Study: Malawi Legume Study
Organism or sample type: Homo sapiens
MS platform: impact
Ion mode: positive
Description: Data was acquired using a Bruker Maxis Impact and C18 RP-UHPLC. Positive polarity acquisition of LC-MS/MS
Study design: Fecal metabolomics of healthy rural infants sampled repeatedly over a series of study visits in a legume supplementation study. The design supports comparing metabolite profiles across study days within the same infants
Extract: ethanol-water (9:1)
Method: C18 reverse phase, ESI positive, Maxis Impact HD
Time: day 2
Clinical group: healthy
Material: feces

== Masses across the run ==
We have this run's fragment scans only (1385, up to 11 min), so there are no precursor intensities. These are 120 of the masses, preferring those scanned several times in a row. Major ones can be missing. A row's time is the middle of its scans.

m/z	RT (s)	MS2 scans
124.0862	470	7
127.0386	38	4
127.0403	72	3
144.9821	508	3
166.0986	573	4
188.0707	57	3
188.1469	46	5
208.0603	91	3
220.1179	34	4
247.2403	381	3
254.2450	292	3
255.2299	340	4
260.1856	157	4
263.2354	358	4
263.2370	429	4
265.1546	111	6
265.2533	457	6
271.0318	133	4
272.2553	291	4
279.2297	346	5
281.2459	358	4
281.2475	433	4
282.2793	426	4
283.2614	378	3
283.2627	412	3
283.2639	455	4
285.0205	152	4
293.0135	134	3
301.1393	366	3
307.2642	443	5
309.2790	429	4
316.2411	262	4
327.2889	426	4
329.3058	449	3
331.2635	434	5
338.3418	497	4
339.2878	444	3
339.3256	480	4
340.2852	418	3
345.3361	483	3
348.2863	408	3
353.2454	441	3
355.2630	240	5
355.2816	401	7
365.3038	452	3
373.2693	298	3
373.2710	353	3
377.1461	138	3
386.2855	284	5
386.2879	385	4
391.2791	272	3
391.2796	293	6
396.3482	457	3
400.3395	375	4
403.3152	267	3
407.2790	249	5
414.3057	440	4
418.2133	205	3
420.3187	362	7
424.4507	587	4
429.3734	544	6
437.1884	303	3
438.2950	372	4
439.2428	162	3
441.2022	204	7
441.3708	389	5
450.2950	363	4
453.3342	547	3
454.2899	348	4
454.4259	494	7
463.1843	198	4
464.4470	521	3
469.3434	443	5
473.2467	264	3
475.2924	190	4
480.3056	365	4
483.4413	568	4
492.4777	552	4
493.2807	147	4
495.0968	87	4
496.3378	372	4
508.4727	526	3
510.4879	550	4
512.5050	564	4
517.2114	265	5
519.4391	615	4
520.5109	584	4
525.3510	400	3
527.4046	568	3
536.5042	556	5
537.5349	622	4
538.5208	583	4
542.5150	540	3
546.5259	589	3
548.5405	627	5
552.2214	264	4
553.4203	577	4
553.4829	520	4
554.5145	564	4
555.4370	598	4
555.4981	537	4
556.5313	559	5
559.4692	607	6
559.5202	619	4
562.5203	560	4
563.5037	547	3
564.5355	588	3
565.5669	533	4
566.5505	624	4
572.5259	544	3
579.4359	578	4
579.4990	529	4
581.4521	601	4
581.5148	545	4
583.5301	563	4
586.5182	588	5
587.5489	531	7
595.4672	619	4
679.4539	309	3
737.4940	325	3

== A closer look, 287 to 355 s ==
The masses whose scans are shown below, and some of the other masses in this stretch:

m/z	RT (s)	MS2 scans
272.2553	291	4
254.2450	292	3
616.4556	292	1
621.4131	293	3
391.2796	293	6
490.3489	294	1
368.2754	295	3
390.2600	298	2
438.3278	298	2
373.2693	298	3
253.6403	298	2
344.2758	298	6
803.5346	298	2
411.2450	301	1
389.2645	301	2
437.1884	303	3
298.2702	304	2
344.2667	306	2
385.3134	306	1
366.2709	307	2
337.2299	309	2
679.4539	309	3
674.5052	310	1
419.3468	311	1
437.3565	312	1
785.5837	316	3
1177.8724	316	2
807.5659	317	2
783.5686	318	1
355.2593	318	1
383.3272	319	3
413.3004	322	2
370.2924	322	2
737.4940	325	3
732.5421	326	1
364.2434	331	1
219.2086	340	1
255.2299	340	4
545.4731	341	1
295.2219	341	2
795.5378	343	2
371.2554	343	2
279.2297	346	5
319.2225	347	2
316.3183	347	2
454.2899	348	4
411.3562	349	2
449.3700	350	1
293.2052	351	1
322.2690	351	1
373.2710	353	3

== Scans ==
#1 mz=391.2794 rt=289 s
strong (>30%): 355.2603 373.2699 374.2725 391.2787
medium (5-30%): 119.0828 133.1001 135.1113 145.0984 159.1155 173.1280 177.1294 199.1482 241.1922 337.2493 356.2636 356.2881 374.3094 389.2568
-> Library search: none. Formula: undetermined. Precursor loses H2O to 373.2699. Small ions: 135.1113 C5H15N2O2+.

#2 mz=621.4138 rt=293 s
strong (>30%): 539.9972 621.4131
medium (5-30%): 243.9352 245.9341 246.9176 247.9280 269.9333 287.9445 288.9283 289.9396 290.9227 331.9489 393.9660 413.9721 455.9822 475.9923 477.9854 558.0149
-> Best ion formula, uncertain: C30H62NaO11+. This ion alone may not settle the call. Some main peaks are unassigned, so the spectrum may be mixed.

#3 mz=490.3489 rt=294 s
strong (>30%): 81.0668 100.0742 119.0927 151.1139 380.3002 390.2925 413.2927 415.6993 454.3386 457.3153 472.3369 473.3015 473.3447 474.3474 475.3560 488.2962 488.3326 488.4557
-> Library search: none. Formula: undetermined. Precursor loses H2O to 472.3369.

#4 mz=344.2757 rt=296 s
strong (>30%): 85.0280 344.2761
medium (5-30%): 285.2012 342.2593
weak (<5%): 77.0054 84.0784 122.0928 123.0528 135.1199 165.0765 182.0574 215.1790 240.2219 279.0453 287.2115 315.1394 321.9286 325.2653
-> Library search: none. Formula: undetermined. Precursor loses C3H9N to 285.2012. Small ions: 85.0280 C4H5O2+.

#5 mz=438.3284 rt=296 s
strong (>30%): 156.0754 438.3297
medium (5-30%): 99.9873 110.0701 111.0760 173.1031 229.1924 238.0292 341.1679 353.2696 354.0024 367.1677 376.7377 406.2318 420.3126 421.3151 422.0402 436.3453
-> Best ion formula, uncertain: C24H44N3O4+. This scan alone may not settle the call.

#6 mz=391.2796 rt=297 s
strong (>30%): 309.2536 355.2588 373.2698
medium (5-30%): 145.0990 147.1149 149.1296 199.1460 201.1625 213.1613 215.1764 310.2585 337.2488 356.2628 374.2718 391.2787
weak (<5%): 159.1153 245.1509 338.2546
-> Likely 12-Ketolithocholic acid, CC(CCC(=O)O)C1CCC2C3CCC4CC(O)CCC4(C)C3CC(=O)C12C (C24H38O4, [M+H]+).

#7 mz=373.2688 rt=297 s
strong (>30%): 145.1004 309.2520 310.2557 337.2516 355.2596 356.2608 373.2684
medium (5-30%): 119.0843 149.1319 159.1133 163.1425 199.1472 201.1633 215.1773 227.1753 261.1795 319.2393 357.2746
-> Appears at about the same time as scan 6, and the two masses fit one molecule, C24H38O4, as [M+H]+ there and [M+H-H2O]+ here. Going by this scan only: Best ion formula, uncertain: C19H37N2O5+.
Fragment ions:
- m/z 373.2684 C19H37N2O5+ precursor
- m/z 355.2596 C19H35N2O4+ (loss of H2O)
- m/z 319.2393 C19H31N2O2+ (loss of 3 H2O)
- m/z 309.2520 C18H33N2O2+ (loss of CH2O2 + H2O)
- m/z 261.1795 C12H25N2O4+ (loss of C7H12O)
- m/z 227.1753 C12H23N2O2+ (loss of C7H14O3)
- m/z 215.1773 C16H23+
- m/z 201.1633 C15H21+
- m/z 199.1472 C15H19+
- m/z 163.1425 C7H19N2O2+
- m/z 159.1133 C7H15N2O2+
- m/z 149.1319 C11H17+
- m/z 145.1004 C11H13+
- m/z 119.0843 C9H11+

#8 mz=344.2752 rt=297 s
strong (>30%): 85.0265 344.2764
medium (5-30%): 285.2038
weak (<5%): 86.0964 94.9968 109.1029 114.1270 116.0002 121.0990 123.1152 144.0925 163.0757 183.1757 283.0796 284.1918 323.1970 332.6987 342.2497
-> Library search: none. Formula: undetermined. Small ions: 114.1270 C7H16N+, 86.0964 C5H12N+.

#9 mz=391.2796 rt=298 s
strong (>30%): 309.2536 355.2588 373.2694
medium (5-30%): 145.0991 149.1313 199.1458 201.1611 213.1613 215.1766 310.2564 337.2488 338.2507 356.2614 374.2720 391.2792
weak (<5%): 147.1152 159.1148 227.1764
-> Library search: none. Tentative formulas, best first: C19H39N2O6+ 0.71; C22H40NaO4+ 0.09. The first would be C19H38N2O6 as [M+H]+. Under C19H39N2O6+: fragments: 373.2694 C19H37N2O5+, 355.2588 C19H35N2O4+, 337.2488 C19H33N2O3+, 309.2536 C18H33N2O2+, 227.1764 C12H23N2O2+, 215.1766 C11H23N2O2+, 149.1313 C11H17+, 147.1152 C11H15+. Precursor loses H2O to 373.2694, 2 H2O to 355.2588, 3 H2O to 337.2488.

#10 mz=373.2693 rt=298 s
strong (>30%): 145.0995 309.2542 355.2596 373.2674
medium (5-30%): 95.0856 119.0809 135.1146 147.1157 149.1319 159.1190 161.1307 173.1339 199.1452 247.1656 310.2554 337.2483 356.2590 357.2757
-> Elutes with scan 6, and together they fit one molecule, C24H38O4, as [M+H]+ there and [M+H-H2O]+ here. Going by this scan only: Best ion formula, uncertain: C19H37N2O5+.
Chance of each structure for C19H36N2O5 [M+H]+:
- Lipoxamycin, CC(C)CCCC(=O)CCCCCCC(=O)CCN(O)C(=O)C(N)CO (43%)
- other (57%)
Fragment ions:
- m/z 373.2674 C19H37N2O5+ precursor
- m/z 355.2596 C19H35N2O4+ (loss of H2O)
- m/z 337.2483 C19H33N2O3+ (loss of 2 H2O)
- m/z 309.2542 C18H33N2O2+ (loss of CH2O2 + H2O)
- m/z 247.1656 C11H23N2O4+ (loss of C8H14O)
- m/z 199.1452 C10H19N2O2+ (loss of C9H18O3)
- m/z 149.1319 C11H17+
- m/z 147.1157 C11H15+
- m/z 119.0809 C4H11N2O2+
- m/z 95.0856 C7H11+

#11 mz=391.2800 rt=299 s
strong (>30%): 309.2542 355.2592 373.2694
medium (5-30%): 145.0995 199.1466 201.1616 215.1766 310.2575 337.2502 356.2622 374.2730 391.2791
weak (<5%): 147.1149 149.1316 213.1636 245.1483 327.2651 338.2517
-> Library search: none. Tentative formulas, best first: C19H39N2O6+ 0.70; C22H40NaO4+ 0.09. The first would be C19H38N2O6 as [M+H]+. Under C19H39N2O6+: assigned ions: 373.2694 C19H37N2O5+, 355.2592 C19H35N2O4+, 337.2502 C19H33N2O3+, 327.2651 C18H35N2O3+, 309.2542 C18H33N2O2+, 245.1483 C11H21N2O4+, 215.1766 C11H23N2O2+, 213.1636 C16H21+, 201.1616 C15H21+, 199.1466 C15H19+, 149.1316 C11H17+. Precursor loses H2O to 373.2694, 2 H2O to 355.2592.

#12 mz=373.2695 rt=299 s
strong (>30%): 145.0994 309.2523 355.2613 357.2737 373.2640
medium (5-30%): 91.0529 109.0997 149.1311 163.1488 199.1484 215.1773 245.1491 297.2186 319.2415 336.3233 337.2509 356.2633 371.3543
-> Comes out with scan 6, and the two masses fit one molecule, C24H38O4, as [M+H]+ there and [M+H-H2O]+ here. Going by this scan only: Best ion formula, uncertain: C19H37N2O5+.

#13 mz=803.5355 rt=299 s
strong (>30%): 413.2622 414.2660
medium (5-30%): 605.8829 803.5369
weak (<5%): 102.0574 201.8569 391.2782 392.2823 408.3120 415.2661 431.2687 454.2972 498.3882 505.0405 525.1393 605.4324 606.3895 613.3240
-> Best ion formula, uncertain: C48H76NaO8+. This ion alone may not settle the call.
Fragment ions:
- m/z 803.5369 C48H76NaO8+ precursor
- m/z 413.2622 C24H38NaO4+

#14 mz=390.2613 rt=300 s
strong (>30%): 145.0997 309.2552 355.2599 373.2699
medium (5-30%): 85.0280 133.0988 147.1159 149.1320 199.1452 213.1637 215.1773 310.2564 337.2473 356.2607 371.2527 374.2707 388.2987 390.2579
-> Best ion formula, uncertain: C23H36NO4+. This scan alone may not settle the call. Some main peaks are unassigned, so the spectrum may be mixed.

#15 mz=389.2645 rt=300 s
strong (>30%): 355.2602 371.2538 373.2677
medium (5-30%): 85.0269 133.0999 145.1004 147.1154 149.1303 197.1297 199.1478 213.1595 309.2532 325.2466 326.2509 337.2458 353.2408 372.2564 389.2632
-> Best ion formula, uncertain: C19H37N2O6+.
Fragment ions:
- m/z 389.2632 C19H37N2O6+ precursor
- m/z 371.2538 C19H35N2O5+ (loss of H2O)
- m/z 353.2408 C19H33N2O4+ (loss of 2 H2O)
- m/z 325.2466 C18H33N2O3+ (loss of CH2O2 + H2O)
- m/z 309.2532 C18H33N2O2+ (loss of CH4O4)
- m/z 213.1595 C11H21N2O2+ (loss of C8H16O4)
- m/z 199.1478 C15H19+
- m/z 147.1154 C11H15+
- m/z 145.1004 C11H13+
- m/z 133.0999 C10H13+
- m/z 85.0269 C4H5O2+

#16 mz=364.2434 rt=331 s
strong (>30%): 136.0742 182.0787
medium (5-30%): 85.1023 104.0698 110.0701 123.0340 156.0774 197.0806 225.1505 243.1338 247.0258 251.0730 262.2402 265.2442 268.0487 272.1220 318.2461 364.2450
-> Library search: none. Tentative formulas, best first: C16H34N3O6+ 0.16. Small ions: 104.0698 C4H10NO2+, 85.1023 C6H13+.

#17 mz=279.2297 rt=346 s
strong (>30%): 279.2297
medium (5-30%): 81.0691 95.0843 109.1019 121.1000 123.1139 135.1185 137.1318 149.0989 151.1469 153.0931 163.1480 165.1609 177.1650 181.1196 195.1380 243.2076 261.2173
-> Best ion formula, uncertain: C18H31O2+.

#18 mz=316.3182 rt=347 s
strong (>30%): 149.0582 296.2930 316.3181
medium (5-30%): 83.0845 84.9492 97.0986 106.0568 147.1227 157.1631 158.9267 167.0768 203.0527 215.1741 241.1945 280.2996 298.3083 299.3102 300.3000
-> Best ion formula, uncertain: C19H42NO2+. This scan alone may not settle the call.

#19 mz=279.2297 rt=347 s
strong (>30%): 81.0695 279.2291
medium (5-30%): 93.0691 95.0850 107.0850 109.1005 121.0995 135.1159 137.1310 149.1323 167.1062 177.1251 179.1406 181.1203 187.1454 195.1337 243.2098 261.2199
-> Likely the lipid FA 18:3 (C18H30O2, [M+H]+).
Fragment ions:
- m/z 279.2291 C18H31O2+ precursor
- m/z 261.2199 C18H29O+ (loss of H2O)
- m/z 243.2098 C18H27+ (loss of 2 H2O)
- m/z 167.1062 C10H15O2+ (loss of C8H16)
- m/z 149.1323 C11H17+ (loss of C7H14O2)
- m/z 137.1310 C10H17+ (loss of C8H14O2)
- m/z 135.1159 C10H15+ (loss of C8H16O2)
- m/z 109.1005 C8H13+ (loss of C10H18O2)
- m/z 107.0850 C8H11+ (loss of C10H20O2)
- m/z 95.0850 C7H11+ (loss of C11H20O2)
- m/z 93.0691 C7H9+ (loss of C11H22O2)
- m/z 81.0695 C6H9+ (loss of C12H22O2)

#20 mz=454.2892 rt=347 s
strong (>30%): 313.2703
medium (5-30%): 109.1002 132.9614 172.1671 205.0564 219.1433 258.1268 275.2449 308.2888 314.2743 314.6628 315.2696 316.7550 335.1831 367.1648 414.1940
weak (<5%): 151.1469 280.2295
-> Best ion formula, uncertain: C21H45NO7P+.

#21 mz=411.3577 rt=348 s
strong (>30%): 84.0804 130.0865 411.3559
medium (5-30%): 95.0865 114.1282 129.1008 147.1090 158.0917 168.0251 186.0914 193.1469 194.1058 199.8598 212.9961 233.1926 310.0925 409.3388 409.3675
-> C24H47N2O3+; most likely C24H46N2O3 as [M+H]+. No structure assigned.

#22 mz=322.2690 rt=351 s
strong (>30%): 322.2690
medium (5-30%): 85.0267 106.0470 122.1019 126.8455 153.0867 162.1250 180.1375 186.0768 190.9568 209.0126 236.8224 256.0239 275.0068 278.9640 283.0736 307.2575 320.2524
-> Best ion formula, uncertain: C18H37NNaO2+. This ion alone may not settle the call.

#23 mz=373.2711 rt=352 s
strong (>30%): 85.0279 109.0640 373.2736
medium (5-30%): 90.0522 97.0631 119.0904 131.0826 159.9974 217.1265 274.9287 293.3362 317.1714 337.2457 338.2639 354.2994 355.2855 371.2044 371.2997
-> Best ion formula, uncertain: C24H37O3+. This scan alone may not settle the call.

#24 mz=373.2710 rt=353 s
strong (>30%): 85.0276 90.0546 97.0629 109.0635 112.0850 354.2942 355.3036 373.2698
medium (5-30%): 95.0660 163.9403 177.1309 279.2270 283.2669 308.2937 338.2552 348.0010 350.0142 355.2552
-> Best ion formula, uncertain: C24H37O3+. This scan alone may not settle the call.

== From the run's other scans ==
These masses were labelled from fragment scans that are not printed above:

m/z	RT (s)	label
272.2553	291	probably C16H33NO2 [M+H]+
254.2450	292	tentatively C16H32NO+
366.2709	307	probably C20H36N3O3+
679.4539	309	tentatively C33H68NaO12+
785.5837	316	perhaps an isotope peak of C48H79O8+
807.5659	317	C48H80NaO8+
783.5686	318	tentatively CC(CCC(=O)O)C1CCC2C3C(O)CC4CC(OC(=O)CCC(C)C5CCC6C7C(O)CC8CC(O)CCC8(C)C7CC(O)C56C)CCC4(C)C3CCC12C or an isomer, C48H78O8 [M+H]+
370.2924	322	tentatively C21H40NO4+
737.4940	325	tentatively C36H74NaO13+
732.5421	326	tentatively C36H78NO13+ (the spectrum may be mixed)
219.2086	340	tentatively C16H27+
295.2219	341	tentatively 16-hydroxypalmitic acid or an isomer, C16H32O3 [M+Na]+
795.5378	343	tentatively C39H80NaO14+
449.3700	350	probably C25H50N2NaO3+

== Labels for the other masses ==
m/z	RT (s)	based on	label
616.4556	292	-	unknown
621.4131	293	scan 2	tentatively C30H62NaO11+ (the spectrum may be mixed)
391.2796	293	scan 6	likely 12-Ketolithocholic acid, C24H38O4 [M+H]+
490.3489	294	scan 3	unknown
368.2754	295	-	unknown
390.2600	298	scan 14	tentatively C23H36NO4+ (the spectrum may be mixed)
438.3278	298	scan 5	tentatively C24H44N3O4+
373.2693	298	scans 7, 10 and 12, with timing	tentatively C19H37N2O5+, though it may just be [M+H-H2O]+ of the molecule that gives 391.2796 (likely 12-Ketolithocholic acid)
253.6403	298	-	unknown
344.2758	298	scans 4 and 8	unknown
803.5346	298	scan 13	tentatively C48H76NaO8+
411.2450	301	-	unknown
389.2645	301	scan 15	tentatively C19H37N2O6+
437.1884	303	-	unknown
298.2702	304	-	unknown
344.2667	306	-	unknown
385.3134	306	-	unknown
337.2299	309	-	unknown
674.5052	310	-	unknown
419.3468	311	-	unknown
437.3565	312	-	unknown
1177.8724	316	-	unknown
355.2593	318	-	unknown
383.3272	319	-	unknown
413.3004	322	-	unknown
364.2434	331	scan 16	unknown
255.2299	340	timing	probably [M+H-H2O]+ of the molecule that gives 295.2219 (tentatively 16-hydroxypalmitic acid or an isomer)
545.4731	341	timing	probably [2M+H]+ of the molecule that gives 295.2219 (tentatively 16-hydroxypalmitic acid or an isomer)
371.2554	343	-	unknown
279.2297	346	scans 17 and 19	likely FA 18:3, C18H30O2 [M+H]+
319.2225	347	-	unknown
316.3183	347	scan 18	tentatively C19H42NO2+
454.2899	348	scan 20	tentatively C21H45NO7P+
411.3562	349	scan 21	probably C24H46N2O3 [M+H]+
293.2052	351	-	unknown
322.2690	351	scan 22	tentatively C18H37NNaO2+
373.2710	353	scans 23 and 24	tentatively C24H37O3+

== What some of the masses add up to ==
- At 341 s, 3 masses probably come from one molecule, tentatively 16-hydroxypalmitic acid or an isomer (C16H32O3): 295.2219 [M+Na]+, 255.2299 [M+H-H2O]+ and 545.4731 [2M+H]+.